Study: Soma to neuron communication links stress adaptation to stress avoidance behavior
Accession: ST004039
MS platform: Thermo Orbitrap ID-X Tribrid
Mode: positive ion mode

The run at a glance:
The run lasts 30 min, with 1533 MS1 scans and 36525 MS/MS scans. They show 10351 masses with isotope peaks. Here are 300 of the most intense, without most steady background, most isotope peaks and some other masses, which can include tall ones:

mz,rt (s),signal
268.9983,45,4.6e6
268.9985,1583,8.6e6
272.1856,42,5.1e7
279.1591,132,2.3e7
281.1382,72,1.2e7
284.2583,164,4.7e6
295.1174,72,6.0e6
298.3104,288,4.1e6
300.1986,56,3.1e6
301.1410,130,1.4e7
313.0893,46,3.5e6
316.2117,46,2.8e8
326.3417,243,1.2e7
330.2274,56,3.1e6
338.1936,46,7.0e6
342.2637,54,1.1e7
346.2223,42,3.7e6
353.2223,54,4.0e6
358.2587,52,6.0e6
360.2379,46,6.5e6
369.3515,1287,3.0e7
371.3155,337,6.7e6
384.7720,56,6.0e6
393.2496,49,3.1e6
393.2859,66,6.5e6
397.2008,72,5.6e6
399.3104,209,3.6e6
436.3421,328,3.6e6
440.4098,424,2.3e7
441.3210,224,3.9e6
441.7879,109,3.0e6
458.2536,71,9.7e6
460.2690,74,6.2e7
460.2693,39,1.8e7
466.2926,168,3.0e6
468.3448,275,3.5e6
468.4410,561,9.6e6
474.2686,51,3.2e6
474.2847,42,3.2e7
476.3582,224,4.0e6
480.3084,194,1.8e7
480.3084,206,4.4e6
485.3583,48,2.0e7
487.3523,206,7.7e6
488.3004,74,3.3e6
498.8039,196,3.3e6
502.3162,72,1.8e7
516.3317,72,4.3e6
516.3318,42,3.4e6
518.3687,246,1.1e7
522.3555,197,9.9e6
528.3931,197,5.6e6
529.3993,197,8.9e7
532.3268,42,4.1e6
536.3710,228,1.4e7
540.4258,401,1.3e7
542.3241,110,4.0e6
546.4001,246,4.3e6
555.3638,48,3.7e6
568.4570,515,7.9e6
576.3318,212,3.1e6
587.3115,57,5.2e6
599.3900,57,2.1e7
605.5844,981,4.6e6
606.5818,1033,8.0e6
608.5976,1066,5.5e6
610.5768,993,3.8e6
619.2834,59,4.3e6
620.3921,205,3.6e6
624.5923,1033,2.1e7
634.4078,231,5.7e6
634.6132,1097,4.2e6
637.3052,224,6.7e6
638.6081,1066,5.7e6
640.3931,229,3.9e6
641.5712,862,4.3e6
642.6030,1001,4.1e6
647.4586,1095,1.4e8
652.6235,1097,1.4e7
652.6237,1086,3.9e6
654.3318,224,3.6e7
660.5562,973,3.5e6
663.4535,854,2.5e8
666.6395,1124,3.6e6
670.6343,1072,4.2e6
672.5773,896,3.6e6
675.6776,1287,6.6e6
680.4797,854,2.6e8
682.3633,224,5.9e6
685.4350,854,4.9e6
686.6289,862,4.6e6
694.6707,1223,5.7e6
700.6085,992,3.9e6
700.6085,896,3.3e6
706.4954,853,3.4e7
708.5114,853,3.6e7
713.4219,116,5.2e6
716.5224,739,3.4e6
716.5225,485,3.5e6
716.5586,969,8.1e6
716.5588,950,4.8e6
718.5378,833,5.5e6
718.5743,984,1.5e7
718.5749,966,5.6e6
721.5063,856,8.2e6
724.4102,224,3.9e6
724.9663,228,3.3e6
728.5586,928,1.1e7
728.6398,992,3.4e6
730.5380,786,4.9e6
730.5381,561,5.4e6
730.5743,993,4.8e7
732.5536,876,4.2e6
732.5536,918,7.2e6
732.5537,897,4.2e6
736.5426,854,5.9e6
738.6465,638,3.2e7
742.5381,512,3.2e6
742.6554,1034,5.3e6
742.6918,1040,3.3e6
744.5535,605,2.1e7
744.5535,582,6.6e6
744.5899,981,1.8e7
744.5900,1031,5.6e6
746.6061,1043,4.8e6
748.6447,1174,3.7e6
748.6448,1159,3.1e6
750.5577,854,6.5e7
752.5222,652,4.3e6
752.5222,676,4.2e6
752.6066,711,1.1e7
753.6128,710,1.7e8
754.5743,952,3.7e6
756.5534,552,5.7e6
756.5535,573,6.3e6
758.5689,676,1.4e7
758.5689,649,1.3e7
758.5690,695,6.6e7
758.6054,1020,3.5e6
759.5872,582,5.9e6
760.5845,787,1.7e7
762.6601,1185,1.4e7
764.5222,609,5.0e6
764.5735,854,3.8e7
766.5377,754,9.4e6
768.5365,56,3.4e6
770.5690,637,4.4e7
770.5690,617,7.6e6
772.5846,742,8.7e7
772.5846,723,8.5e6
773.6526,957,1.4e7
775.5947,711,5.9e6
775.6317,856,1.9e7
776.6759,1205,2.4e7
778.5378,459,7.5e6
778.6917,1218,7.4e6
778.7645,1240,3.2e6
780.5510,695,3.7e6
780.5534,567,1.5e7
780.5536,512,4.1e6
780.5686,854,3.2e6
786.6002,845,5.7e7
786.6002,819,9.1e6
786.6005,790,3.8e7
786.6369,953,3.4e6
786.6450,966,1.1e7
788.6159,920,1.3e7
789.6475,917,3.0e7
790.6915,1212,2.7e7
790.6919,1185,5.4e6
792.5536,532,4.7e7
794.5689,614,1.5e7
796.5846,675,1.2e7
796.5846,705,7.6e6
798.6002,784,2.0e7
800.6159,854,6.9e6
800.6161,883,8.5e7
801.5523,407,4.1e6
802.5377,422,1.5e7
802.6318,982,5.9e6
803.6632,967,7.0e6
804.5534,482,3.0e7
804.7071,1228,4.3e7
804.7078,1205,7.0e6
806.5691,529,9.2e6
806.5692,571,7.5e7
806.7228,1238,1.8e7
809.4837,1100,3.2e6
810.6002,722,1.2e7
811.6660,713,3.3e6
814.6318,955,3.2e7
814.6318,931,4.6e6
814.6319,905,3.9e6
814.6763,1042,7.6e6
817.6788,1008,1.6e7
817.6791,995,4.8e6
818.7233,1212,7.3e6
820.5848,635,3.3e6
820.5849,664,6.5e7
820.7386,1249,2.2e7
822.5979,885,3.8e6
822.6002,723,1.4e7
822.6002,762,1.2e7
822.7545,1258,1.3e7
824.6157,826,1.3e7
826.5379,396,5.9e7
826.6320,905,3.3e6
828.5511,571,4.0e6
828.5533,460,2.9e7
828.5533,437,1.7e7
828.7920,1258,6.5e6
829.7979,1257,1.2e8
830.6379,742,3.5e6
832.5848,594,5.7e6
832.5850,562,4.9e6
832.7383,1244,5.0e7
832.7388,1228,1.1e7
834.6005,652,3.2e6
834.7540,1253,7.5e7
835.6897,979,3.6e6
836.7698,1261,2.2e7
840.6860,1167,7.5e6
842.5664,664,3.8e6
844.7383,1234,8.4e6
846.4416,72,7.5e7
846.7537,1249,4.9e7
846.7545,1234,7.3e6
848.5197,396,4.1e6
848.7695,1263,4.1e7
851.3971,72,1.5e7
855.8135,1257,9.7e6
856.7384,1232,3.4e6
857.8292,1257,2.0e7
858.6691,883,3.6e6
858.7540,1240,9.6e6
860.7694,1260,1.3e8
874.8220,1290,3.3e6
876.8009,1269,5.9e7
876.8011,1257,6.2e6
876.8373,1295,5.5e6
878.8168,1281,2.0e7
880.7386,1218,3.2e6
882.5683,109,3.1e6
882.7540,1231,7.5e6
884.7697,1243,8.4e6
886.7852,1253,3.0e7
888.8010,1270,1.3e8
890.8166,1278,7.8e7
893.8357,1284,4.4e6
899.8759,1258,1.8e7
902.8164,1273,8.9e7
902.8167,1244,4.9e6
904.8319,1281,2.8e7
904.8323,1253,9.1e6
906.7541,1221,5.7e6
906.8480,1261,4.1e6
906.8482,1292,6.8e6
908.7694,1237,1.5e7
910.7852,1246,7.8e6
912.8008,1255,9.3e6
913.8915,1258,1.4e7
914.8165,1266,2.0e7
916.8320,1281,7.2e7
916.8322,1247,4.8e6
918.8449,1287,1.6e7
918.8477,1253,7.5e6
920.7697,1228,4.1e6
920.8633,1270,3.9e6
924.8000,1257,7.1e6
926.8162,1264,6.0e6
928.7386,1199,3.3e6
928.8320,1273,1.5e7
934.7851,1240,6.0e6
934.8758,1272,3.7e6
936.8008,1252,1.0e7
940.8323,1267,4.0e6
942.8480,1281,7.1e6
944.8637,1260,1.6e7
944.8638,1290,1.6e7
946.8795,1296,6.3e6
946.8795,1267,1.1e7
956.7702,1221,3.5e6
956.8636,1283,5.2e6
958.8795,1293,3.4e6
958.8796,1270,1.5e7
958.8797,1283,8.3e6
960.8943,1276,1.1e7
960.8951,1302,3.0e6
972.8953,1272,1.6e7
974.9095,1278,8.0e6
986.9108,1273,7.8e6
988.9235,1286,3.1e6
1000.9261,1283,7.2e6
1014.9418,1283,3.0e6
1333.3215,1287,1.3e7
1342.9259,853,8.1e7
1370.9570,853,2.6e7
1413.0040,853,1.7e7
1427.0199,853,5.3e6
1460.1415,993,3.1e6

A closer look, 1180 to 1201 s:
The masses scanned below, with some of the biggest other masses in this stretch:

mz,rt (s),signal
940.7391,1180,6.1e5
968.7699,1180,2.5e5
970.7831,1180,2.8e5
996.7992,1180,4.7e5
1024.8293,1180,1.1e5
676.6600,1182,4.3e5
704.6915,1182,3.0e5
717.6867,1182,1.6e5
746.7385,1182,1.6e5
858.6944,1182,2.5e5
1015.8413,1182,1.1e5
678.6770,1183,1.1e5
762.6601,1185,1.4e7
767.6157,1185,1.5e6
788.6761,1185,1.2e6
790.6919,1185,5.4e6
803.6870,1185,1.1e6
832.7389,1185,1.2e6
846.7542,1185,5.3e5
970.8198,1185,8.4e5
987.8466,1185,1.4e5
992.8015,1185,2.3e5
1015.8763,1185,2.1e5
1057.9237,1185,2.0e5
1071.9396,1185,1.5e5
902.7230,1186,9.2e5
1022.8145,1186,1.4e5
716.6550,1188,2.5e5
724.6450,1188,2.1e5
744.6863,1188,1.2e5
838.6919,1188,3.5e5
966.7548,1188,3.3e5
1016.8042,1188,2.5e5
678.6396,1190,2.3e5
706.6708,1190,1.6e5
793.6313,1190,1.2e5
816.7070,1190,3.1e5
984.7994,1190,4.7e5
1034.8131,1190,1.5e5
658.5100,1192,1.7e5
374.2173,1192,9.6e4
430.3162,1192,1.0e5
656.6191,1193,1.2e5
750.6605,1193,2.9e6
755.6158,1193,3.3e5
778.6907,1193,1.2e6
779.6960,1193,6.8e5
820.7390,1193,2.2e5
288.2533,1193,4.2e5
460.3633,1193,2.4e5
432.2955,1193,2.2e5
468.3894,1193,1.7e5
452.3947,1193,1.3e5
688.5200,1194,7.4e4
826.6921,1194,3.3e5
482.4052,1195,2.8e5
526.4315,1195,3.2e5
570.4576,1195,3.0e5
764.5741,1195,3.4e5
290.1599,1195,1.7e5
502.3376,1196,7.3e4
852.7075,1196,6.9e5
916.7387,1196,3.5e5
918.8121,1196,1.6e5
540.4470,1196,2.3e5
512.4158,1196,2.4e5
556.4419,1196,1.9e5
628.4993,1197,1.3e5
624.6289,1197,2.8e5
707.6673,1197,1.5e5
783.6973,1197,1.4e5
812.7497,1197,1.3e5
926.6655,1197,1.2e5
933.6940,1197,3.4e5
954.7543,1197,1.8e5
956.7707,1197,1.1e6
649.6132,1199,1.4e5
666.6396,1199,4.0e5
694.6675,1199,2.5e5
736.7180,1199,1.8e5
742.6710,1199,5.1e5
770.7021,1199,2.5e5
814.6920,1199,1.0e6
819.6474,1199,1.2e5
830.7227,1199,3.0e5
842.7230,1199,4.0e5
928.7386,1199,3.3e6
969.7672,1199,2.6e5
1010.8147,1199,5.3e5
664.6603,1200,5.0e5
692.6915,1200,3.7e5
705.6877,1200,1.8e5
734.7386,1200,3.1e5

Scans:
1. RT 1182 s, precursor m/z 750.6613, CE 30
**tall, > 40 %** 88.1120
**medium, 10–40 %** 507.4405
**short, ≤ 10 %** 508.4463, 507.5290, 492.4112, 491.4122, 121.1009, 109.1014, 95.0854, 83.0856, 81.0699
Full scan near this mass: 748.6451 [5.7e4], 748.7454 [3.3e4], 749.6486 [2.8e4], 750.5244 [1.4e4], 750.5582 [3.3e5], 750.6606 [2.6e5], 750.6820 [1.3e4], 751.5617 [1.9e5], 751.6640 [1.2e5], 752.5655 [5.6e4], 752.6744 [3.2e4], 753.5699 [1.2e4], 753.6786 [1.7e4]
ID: Composition C46H88NO6+; not identified further.
Peaks: 83.0856 C6H11+; 95.0854 C7H11+; 109.1014 C8H13+; 507.4405 C32H59O4+

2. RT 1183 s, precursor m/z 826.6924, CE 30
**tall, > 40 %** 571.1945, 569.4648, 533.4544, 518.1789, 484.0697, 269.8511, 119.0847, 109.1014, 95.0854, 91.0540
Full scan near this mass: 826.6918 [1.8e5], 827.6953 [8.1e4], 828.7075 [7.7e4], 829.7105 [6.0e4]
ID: Ion formula probably C52H92NO6+.
Peaks: 91.0540 C7H7+; 95.0854 C7H11+; 109.1014 C8H13+; 119.0847 C9H11+; 533.4544 C34H61O4+

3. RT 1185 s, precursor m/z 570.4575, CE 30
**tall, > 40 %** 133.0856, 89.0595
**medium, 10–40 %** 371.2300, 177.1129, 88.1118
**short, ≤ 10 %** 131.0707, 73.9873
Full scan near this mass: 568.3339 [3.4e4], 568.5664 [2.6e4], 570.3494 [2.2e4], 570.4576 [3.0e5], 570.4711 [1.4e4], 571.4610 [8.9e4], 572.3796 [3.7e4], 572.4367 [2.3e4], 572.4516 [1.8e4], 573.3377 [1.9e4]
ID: Likely formula C29H60O9 ([M+NH4]+, ion C29H64NO9+).
Ranked candidates for C29H60O9 [M+NH4]+: 0.26 CCCCCCCCCCCC(C)OCCOCCOCCOCCOCCOCCOCCOCCO; 0.14 CCCCCCCCCCCCCOCCOCCOCCOCCOCCOCCOCCOCCO; 0.04 CCCCCCCCCCC(CC)OCCOCCOCCOCCOCCOCCOCCOCCO (in silico); 0.03 CCCCCCC(CCCCCC)OCCOCCOCCOCCOCCOCCOCCOCCO (in silico); 0.53 not listed
Peaks: 89.0595 C4H9O2+; 131.0707 C6H11O3+; 133.0856 C6H13O3+

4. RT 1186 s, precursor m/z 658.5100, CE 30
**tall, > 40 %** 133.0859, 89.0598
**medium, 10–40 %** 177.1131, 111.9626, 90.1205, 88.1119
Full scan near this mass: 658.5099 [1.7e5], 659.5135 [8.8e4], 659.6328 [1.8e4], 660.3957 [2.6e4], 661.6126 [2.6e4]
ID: Composition C33H72NO11+; not identified further.
Peaks: 89.0598 C4H9O2+; 133.0859 C6H13O3+

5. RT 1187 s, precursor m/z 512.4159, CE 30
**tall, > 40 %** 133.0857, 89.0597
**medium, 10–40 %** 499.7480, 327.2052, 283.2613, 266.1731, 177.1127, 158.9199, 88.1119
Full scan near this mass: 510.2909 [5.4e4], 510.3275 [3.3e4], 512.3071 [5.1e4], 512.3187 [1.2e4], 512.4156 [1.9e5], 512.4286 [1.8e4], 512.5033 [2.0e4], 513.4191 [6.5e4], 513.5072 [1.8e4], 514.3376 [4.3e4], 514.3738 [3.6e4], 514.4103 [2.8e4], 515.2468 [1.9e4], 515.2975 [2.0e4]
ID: Composition C26H58NO8+; not identified further.
Peaks: 89.0597 C4H9O2+; 133.0857 C6H13O3+; 177.1127 C8H17O4+

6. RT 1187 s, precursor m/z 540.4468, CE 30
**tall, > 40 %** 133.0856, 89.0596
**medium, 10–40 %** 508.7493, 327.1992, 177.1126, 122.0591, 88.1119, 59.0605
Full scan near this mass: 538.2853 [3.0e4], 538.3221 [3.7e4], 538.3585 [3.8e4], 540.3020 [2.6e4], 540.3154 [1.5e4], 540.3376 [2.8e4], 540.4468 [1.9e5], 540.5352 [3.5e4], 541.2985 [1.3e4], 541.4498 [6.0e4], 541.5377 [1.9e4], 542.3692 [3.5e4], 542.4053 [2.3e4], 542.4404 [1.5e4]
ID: Composition C28H62NO8+; not identified further.

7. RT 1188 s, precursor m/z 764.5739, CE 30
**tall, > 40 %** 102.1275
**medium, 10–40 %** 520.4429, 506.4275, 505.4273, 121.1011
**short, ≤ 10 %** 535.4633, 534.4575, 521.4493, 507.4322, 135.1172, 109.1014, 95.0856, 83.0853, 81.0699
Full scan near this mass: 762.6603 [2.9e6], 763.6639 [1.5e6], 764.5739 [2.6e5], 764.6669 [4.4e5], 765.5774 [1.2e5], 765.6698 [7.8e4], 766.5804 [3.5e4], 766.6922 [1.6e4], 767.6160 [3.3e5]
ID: By mass alone: 121.1011 C9H13+, 109.1014 C8H13+, 102.1275 C6H16N+, 95.0856 C7H11+, 83.0853 C6H11+, 81.0699 C6H9+. The spectrum may be mixed.

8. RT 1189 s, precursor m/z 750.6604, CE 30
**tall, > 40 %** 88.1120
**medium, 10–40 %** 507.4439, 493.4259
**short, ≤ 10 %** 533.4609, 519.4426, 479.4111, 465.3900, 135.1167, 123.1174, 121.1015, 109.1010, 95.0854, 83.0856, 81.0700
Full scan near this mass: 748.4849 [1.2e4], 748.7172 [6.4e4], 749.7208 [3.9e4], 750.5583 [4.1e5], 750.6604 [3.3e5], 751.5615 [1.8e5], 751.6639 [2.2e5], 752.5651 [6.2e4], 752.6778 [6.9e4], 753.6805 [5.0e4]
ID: Composition C46H88NO6+; not identified further. Class: Glycerolipids.
Peaks: 81.0700 C6H9+; 83.0856 C6H11+; 95.0854 C7H11+; 109.1010 C8H13+; 123.1174 C9H15+; 493.4259 C31H57O4+

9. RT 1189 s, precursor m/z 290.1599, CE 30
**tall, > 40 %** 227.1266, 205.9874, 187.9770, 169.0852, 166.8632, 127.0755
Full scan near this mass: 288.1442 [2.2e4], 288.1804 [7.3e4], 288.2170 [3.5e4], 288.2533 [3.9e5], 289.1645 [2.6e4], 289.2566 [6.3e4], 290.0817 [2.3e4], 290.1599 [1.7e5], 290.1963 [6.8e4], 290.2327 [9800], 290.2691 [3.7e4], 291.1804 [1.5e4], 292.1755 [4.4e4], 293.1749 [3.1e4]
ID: Ion formula probably C13H24NO6+. This spectrum alone may not be enough to confirm it.
Peaks: 127.0755 C7H11O2+ (loss of C6H13NO4); 169.0852 C9H13O3+ (loss of C4H11NO3); 227.1266 C12H19O4+ (loss of CH5NO2)

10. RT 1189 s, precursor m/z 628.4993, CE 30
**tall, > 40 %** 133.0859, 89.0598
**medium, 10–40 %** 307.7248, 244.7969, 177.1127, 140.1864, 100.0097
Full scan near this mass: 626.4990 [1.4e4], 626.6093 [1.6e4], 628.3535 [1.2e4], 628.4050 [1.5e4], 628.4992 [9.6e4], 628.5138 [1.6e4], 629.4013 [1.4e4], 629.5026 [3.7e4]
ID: Tentatively CCCCCCCCCCCCCCOCCOCCOCCOCCOCCOCCOCCOCCOCCO or a related isomer (C32H66O10, [M+NH4]+).
Peaks: 89.0598 C4H9O2+; 133.0859 C6H13O3+; 177.1127 C8H17O4+

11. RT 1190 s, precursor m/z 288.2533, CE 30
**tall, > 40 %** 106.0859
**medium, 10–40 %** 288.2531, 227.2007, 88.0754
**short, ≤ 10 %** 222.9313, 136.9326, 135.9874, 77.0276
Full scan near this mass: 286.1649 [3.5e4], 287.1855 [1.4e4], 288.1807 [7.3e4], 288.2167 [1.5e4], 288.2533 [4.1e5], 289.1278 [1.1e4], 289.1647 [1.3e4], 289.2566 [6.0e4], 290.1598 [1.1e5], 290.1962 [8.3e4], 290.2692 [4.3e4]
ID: Lauryl diethanolamide, CCCCCCCCCCCC(=O)N(CCO)CCO or a close isomer (C16H33NO3, [M+H]+).
Ranked candidates for C16H33NO3 [M+H]+: 0.16 Lauryl diethanolamide, CCCCCCCCCCCC(=O)N(CCO)CCO; 0.84 not listed
Peaks: 88.0754 C4H10NO+; 106.0859 C4H12NO2+ (loss of C12H22O); 227.2007 C14H27O2+ (loss of C2H7NO); 288.2531 C16H34NO3+ (precursor)

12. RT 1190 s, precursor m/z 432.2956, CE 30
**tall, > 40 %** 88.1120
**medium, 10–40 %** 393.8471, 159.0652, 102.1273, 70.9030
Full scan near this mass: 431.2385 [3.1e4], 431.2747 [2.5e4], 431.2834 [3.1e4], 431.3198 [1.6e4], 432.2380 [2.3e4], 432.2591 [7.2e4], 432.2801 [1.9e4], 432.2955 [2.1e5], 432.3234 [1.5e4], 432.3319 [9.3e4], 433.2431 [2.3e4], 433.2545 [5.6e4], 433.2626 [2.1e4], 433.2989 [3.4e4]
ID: Ion formula probably C22H42NO7+. This scan alone may not settle the call. The spectrum may be mixed.
Peaks: 88.1120 C5H14N+; 102.1273 C6H16N+; 159.0652 C7H11O4+

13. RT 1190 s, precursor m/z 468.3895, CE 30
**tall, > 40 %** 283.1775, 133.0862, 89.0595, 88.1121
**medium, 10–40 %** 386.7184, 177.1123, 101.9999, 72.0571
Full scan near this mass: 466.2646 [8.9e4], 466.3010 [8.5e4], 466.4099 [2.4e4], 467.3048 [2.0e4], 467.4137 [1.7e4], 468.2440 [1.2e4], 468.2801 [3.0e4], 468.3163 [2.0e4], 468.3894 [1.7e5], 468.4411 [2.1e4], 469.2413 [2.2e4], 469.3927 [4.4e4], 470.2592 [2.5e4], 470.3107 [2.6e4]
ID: Ion formula probably C24H54NO7+.

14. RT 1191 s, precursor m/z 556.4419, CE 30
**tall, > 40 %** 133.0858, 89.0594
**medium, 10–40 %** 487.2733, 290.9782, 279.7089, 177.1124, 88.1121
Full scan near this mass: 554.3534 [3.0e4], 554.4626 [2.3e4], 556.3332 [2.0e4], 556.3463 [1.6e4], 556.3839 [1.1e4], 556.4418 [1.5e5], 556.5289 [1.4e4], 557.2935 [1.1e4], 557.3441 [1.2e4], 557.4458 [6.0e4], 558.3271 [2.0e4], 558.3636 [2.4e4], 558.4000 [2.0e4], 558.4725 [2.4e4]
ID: Composition C28H62NO9+; not identified further.
Peaks: 89.0594 C4H9O2+; 133.0858 C6H13O3+; 177.1124 C8H17O4+

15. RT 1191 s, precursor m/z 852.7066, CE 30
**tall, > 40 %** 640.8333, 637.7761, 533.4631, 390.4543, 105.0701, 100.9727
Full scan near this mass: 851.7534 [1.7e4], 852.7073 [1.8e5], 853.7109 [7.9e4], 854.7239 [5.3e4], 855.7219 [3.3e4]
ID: Ion formula probably C54H94NO6+. Some main peaks are unassigned, so the spectrum may be mixed.

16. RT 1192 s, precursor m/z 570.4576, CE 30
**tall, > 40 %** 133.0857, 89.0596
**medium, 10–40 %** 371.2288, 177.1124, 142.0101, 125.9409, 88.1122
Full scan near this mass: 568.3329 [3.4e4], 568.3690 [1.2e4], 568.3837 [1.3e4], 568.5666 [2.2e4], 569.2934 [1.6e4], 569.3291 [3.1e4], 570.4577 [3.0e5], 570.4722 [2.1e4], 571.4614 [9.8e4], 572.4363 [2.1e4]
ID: Likely formula C29H60O9 ([M+NH4]+, ion C29H64NO9+).
Ranked candidates for C29H60O9 [M+NH4]+: 0.26 CCCCCCCCCCCC(C)OCCOCCOCCOCCOCCOCCOCCOCCO; 0.14 CCCCCCCCCCCCCOCCOCCOCCOCCOCCOCCOCCOCCO; 0.04 CCCCCCCCCCC(CC)OCCOCCOCCOCCOCCOCCOCCOCCO (in silico); 0.03 CCCCCCC(CCCCCC)OCCOCCOCCOCCOCCOCCOCCOCCO (in silico); 0.53 not listed
Peaks: 89.0596 C4H9O2+; 133.0857 C6H13O3+; 177.1124 C8H17O4+

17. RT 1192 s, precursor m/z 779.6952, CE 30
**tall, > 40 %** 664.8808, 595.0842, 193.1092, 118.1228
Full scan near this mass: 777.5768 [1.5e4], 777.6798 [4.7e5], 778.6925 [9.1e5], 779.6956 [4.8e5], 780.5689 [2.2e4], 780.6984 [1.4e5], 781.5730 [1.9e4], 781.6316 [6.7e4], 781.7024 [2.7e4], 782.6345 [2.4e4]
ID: Composition C48H92NO6+; not identified further. The selected precursor is its M+1 isotope peak.

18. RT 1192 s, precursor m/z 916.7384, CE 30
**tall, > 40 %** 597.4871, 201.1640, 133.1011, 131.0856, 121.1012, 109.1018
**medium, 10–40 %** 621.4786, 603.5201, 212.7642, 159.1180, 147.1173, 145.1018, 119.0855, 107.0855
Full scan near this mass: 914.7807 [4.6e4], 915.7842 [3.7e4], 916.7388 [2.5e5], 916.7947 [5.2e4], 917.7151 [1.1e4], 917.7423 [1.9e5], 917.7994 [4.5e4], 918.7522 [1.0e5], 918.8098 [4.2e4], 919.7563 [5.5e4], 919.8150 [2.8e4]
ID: Composition C59H98NO6+; not identified further. Class: Glycerolipids.
Peaks: 107.0855 C8H11+; 109.1018 C8H13+; 119.0855 C9H11+; 121.1012 C9H13+; 131.0856 C10H11+; 133.1011 C10H13+; 145.1018 C11H13+; 147.1173 C11H15+; 201.1640 C15H21+; 597.4871 C39H65O4+; 603.5201 C38H69NO4+•

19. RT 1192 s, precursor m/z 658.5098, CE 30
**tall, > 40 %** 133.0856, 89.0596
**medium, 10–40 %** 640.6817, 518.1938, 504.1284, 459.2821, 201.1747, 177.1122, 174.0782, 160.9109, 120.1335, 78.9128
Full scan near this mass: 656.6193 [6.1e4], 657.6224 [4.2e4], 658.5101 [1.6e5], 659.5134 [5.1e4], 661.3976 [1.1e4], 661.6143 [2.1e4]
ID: Likely formula C33H68O11 ([M+NH4]+, ion C33H72NO11+). This scan alone may not settle the call.
Ranked candidates for C33H68O11 [M+NH4]+: 0.18 C13-Alcohol-10-ethoxylate, CCCCCCCCCCCCCOCCOCCOCCOCCOCCOCCOCCOCCOCCOCCO; 0.82 not listed
Peaks: 89.0596 C4H9O2+; 133.0856 C6H13O3+; 177.1122 C8H17O4+

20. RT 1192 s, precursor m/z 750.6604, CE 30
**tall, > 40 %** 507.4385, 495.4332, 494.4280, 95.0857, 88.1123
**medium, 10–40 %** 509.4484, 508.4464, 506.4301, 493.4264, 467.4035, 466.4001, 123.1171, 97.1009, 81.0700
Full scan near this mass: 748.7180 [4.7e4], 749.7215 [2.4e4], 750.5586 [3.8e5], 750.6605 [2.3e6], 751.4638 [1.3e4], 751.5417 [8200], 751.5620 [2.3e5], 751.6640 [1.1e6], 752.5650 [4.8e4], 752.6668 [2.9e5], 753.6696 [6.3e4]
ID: Ion formula probably C46H88NO6+.

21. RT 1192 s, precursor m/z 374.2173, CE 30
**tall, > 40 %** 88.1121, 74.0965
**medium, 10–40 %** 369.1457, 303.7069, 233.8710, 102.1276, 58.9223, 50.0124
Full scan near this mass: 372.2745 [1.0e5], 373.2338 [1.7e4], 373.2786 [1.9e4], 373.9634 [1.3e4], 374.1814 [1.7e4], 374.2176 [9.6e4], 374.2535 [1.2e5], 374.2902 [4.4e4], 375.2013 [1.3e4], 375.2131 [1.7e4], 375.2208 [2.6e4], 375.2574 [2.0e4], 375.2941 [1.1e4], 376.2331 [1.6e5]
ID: By mass alone: 102.1276 C6H16N+, 88.1121 C5H14N+, 74.0965 C4H12N+. The spectrum may be mixed.

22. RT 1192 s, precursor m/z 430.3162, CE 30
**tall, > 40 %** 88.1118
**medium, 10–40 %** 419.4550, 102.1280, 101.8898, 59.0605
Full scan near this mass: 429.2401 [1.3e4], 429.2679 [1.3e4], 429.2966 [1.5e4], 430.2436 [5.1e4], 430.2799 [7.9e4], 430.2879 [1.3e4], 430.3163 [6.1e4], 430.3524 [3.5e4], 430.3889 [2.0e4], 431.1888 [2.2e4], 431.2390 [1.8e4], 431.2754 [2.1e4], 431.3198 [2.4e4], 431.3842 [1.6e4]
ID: By mass alone: 102.1280 C6H16N+, 88.1118 C5H14N+, 59.0605 C2H7N2+. The spectrum may be mixed.

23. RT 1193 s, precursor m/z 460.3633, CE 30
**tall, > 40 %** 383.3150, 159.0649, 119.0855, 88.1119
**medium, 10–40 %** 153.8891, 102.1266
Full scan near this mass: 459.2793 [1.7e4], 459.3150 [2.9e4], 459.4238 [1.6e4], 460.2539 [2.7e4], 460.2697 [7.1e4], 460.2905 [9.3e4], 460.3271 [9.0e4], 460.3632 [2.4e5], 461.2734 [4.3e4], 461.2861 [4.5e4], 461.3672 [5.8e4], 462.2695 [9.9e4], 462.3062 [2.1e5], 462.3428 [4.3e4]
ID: Composition C25H50NO6+; not identified further.
Peaks: 119.0855 C9H11+; 159.0649 C7H11O4+; 383.3150 C23H43O4+ (loss of C2H7NO2)

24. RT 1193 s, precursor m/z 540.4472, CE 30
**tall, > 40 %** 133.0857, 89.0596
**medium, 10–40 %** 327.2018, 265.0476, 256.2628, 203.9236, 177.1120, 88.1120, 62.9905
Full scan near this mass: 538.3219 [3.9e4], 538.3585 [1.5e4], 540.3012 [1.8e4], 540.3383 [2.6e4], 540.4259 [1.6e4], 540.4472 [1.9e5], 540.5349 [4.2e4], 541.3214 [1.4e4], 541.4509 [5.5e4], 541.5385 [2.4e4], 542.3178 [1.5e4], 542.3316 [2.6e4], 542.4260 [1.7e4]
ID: Composition C28H62NO8+; not identified further.
Peaks: 256.2628 C16H34NO+; 327.2018 C14H31O8+

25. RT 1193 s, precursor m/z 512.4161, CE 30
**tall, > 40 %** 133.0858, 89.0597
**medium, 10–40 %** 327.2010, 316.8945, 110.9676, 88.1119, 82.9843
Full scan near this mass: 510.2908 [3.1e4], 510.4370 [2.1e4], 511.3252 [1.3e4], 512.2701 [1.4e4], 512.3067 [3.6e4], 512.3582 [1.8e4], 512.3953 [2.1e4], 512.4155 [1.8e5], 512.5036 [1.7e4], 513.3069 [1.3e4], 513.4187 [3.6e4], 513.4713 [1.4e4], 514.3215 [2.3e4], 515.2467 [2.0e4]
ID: Likely formula C26H54O8 ([M+NH4]+, ion C26H58NO8+).
Peaks: 89.0597 C4H9O2+; 133.0858 C6H13O3+; 327.2010 C14H31O8+ (loss of C12H27N)

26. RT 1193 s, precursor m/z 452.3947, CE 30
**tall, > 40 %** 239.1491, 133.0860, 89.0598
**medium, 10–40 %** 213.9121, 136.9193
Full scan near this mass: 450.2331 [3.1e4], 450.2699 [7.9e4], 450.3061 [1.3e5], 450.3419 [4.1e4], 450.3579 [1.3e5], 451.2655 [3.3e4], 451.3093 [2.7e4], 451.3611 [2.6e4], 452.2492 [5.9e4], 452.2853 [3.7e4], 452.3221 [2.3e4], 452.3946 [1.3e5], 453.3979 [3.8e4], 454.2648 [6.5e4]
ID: Likely formula C24H50O6 ([M+NH4]+, ion C24H54NO6+).
Ranked candidates for C24H50O6 [M+NH4]+: 0.26 CCCCCCCCCCCCCCOCCOCCOCCOCCOCCO; 0.74 not listed
Peaks: 239.1491 C10H23O6+

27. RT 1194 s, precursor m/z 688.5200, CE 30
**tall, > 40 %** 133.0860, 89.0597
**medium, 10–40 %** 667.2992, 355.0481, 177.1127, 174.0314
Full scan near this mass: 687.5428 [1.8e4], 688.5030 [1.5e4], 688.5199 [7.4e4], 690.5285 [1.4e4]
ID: Tentatively CCCCCCCCCCCCOCCOCCOCCOCCOCCOCCOCCOCCOCCOCCOCCO or a related isomer (C34H70O12, [M+NH4]+). Class: Organooxygen compounds.
Peaks: 89.0597 C4H9O2+; 133.0860 C6H13O3+; 174.0314 C10H6O3+•; 177.1127 C8H17O4+

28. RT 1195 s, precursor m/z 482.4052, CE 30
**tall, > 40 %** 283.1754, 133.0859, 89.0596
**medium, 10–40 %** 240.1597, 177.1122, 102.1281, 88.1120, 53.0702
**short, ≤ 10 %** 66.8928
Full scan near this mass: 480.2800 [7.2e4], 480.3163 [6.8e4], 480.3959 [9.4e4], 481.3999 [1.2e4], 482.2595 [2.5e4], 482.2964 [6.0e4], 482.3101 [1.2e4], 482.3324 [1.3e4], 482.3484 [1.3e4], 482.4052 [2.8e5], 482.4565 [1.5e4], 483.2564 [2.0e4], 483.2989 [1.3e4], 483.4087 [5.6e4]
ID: Likely formula C25H52O7 ([M+NH4]+, ion C25H56NO7+). Class: Organooxygen compounds.
Ranked candidates for C25H52O7 [M+NH4]+: 0.28 CCCCCCCCCCCCCOCCOCCOCCOCCOCCOCCO; 0.06 CCCCCCCCCCCC(C)OCCOCCOCCOCCOCCOCCO (in silico); 0.66 not listed
Peaks: 240.1597 C13H22NO3+; 283.1754 C12H27O7+ (loss of C13H29N)

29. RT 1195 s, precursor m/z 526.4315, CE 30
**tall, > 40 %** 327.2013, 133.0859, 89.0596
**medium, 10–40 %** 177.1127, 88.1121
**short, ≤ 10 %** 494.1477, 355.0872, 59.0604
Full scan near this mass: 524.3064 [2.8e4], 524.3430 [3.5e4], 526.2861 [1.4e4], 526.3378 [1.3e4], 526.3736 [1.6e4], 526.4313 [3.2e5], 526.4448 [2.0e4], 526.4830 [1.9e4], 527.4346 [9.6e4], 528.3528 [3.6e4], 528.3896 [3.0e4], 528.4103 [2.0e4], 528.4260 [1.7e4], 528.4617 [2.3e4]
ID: Composition C27H60NO8+; not identified further. Class: Organooxygen compounds.
Peaks: 327.2013 C14H31O8+ (loss of C13H29N)

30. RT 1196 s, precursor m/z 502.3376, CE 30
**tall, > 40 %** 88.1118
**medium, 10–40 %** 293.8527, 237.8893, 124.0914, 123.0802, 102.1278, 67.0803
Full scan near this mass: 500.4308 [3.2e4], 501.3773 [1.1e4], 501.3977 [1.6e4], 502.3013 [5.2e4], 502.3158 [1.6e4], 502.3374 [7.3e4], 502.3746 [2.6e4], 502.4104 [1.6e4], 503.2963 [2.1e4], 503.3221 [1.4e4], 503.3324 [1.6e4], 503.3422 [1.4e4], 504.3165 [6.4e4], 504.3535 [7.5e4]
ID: Ranked ion formulas (unconfirmed): C26H48NO8+, score 0.69. Under C26H48NO8+: fragment formulas: 123.0802 C8H11O+, 102.1278 C6H16N+, 88.1118 C5H14N+. The spectrum may be mixed.

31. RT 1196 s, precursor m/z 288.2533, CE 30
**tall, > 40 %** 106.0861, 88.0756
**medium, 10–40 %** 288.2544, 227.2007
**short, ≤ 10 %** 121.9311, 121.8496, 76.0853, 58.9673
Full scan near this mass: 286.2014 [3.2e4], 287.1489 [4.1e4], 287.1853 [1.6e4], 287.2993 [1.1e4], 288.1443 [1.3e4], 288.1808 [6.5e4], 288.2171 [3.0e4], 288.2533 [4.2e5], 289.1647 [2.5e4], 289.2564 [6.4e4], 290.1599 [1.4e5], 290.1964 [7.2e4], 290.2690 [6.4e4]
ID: Lauryl diethanolamide, CCCCCCCCCCCC(=O)N(CCO)CCO or a close isomer (C16H33NO3, [M+H]+).
Ranked candidates for C16H33NO3 [M+H]+: 0.16 Lauryl diethanolamide, CCCCCCCCCCCC(=O)N(CCO)CCO; 0.84 not listed
Peaks: 88.0756 C4H10NO+; 106.0861 C4H12NO2+ (loss of C12H22O); 227.2007 C14H27O2+ (loss of C2H7NO); 288.2544 C16H34NO3+ (precursor)

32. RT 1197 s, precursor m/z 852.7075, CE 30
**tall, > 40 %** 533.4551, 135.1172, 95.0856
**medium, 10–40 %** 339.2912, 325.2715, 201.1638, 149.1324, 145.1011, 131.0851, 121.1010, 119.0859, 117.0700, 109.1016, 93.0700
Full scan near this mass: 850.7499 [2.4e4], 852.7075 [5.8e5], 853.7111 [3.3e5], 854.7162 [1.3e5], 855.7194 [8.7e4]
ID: Composition C54H94NO6+; not identified further.
Peaks: 93.0700 C7H9+; 95.0856 C7H11+; 109.1016 C8H13+; 117.0700 C9H9+; 119.0859 C9H11+; 121.1010 C9H13+; 131.0851 C10H11+; 135.1172 C10H15+; 145.1011 C11H13+; 149.1324 C11H17+; 201.1638 C15H21+; 339.2912 C24H37N+•; 533.4551 C34H61O4+

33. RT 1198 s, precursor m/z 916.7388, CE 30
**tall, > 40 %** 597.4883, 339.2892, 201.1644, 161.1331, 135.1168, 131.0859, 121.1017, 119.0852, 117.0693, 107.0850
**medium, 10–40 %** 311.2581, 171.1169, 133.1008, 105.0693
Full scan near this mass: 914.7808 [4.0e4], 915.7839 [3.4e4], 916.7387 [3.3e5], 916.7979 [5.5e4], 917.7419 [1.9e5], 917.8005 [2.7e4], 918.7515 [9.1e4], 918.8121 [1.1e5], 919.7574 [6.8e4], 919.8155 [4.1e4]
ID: Ion formula probably C59H98NO6+.
Peaks: 105.0693 C8H9+; 107.0850 C8H11+; 117.0693 C9H9+; 119.0852 C9H11+; 121.1017 C9H13+; 131.0859 C10H11+; 133.1008 C10H13+; 135.1168 C10H15+; 161.1331 C12H17+; 171.1169 C13H15+; 201.1644 C15H21+; 311.2581 C19H35O3+; 339.2892 C21H39O3+; 597.4883 C39H65O4+

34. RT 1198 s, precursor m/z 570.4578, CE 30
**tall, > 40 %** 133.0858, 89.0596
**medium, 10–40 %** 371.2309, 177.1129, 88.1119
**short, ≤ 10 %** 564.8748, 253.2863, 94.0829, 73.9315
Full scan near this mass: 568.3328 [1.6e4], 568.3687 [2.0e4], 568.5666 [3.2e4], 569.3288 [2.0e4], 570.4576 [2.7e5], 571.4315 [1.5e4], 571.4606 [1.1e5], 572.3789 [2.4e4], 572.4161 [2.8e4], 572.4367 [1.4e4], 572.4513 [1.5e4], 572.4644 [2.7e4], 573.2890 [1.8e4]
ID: Likely formula C29H60O9 ([M+NH4]+, ion C29H64NO9+).
Ranked candidates for C29H60O9 [M+NH4]+: 0.26 CCCCCCCCCCCC(C)OCCOCCOCCOCCOCCOCCOCCOCCO; 0.14 CCCCCCCCCCCCCOCCOCCOCCOCCOCCOCCOCCOCCO; 0.04 CCCCCCCCCCC(CC)OCCOCCOCCOCCOCCOCCOCCOCCO (in silico); 0.03 CCCCCCC(CCCCCC)OCCOCCOCCOCCOCCOCCOCCOCCO (in silico); 0.53 not listed
Peaks: 89.0596 C4H9O2+; 133.0858 C6H13O3+; 177.1129 C8H17O4+

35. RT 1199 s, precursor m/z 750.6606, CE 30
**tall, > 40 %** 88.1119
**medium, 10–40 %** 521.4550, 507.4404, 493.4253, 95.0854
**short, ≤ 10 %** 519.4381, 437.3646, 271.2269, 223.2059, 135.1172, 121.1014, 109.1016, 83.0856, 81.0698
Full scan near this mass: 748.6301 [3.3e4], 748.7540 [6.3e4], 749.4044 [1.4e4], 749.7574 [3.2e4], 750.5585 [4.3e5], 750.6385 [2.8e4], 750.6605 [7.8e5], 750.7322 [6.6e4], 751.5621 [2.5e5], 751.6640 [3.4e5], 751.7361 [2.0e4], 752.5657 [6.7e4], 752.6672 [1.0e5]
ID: Composition C46H88NO6+; not identified further.
Peaks: 81.0698 C6H9+; 83.0856 C6H11+; 95.0854 C7H11+; 109.1016 C8H13+; 121.1014 C9H13+; 135.1172 C10H15+; 223.2059 C15H27O+; 271.2269 C16H31O3+; 493.4253 C31H57O4+; 507.4404 C32H59O4+; 521.4550 C33H61O4+

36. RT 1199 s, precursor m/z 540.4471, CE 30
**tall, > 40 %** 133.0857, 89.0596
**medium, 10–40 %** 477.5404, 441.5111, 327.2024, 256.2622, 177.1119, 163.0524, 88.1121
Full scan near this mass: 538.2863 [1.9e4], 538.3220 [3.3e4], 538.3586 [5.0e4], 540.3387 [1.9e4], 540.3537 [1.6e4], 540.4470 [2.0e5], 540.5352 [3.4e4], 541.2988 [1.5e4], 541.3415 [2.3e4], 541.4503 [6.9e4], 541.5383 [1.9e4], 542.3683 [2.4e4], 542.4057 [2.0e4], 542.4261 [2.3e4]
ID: Composition C28H62NO8+; not identified further.
Peaks: 256.2622 C16H34NO+

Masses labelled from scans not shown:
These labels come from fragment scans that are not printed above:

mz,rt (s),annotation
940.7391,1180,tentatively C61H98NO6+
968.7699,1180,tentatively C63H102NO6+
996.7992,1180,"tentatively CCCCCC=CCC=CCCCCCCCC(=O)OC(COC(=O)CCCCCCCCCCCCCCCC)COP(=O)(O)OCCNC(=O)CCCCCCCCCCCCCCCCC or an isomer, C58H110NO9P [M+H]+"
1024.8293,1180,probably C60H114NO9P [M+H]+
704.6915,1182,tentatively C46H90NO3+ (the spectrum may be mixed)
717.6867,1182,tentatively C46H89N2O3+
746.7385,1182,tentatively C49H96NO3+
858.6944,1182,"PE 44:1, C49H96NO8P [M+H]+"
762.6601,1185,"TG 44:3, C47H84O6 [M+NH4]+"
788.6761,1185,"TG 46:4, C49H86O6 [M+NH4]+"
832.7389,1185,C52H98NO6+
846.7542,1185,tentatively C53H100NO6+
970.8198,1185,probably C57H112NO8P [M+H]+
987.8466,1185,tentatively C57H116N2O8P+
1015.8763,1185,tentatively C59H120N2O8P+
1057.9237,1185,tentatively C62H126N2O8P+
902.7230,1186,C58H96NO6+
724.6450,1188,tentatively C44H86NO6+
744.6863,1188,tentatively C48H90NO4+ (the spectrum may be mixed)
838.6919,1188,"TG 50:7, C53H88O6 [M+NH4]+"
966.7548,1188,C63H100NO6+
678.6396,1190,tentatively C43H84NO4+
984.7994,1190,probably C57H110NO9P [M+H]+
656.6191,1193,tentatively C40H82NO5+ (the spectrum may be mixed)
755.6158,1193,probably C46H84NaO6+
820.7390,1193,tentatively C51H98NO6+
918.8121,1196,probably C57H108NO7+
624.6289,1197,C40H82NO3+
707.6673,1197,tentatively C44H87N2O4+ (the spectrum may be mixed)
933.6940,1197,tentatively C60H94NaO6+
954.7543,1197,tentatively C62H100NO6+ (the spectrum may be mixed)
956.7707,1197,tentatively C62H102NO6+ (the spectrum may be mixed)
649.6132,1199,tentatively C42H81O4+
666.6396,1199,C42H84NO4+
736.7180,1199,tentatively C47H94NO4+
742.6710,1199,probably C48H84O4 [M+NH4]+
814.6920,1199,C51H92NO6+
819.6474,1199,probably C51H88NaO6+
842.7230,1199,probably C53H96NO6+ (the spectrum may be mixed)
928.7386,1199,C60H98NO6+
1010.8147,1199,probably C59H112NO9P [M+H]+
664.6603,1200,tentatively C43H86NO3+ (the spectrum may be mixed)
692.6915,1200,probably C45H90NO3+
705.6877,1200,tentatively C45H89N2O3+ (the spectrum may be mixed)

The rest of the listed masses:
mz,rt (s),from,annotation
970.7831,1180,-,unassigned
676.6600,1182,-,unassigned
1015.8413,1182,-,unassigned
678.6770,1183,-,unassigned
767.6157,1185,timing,probably [M+Na]+ of the molecule that gives 762.6601 (TG 44:3)
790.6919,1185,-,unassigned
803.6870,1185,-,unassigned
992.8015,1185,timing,probably [M+Na]+ of the molecule that gives 970.8198 (C57H112NO8P)
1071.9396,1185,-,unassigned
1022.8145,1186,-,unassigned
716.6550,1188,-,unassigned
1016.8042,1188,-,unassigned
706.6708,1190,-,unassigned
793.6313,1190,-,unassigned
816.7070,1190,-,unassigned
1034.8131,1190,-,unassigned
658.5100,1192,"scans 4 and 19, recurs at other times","probably C33H68O11 [M+NH4]+ (perhaps background, or a peak's tail)"
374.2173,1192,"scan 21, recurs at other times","unassigned (perhaps background, or a peak's tail)"
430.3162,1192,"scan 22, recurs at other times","unassigned (perhaps background, or a peak's tail)"
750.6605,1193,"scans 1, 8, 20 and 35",C46H88NO6+
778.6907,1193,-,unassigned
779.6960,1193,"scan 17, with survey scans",probably an isotope peak of 778.6907
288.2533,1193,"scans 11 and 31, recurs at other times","Lauryl diethanolamide or an isomer, C16H33NO3 [M+H]+, usually a lab contaminant (perhaps background, or a peak's tail)"
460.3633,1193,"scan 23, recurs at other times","C25H50NO6+ (perhaps background, or a peak's tail)"
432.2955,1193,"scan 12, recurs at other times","tentatively C22H42NO7+ (the spectrum may be mixed) (perhaps background, or a peak's tail)"
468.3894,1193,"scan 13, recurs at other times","tentatively C24H54NO7+ (perhaps background, or a peak's tail)"
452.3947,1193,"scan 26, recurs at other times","probably C24H50O6 [M+NH4]+ (perhaps background, or a peak's tail)"
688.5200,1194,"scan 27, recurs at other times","tentatively CCCCCCCCCCCCOCCOCCOCCOCCOCCOCCOCCOCCOCCOCCOCCO or an isomer, C34H70O12 [M+NH4]+, usually a lab contaminant (perhaps background, or a peak's tail)"
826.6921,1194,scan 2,tentatively C52H92NO6+
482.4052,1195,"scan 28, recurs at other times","probably C25H52O7 [M+NH4]+ (perhaps background, or a peak's tail)"
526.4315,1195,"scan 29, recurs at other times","C27H60NO8+ (perhaps background, or a peak's tail)"
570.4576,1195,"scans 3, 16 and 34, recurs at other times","probably C29H60O9 [M+NH4]+ (perhaps background, or a peak's tail)"
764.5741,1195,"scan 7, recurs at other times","unassigned (perhaps background, or a peak's tail)"
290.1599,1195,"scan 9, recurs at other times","tentatively C13H24NO6+ (perhaps background, or a peak's tail)"
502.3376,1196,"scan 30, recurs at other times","unassigned (perhaps background, or a peak's tail)"
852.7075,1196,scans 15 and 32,tentatively C54H94NO6+ (the spectrum may be mixed)
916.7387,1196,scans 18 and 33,C59H98NO6+
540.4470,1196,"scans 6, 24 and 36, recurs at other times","C28H62NO8+ (perhaps background, or a peak's tail)"
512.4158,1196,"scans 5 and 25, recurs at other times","probably C26H54O8 [M+NH4]+ (perhaps background, or a peak's tail)"
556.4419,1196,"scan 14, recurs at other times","C28H62NO9+ (perhaps background, or a peak's tail)"
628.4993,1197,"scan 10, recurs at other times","tentatively CCCCCCCCCCCCCCOCCOCCOCCOCCOCCOCCOCCOCCOCCO or an isomer, C32H66O10 [M+NH4]+, usually a lab contaminant (perhaps background, or a peak's tail)"
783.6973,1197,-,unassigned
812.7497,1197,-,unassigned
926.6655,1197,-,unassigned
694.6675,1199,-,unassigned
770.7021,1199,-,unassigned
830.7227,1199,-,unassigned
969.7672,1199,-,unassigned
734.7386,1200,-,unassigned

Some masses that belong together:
- At 1185 s, 2 masses probably come from one molecule, TG 44:3 (C47H84O6): 762.6601 [M+NH4]+ and 767.6157 [M+Na]+.
- At 1185 s, 2 masses probably come from one molecule, C57H112NO8P: 970.8198 [M+H]+ and 992.8015 [M+Na]+.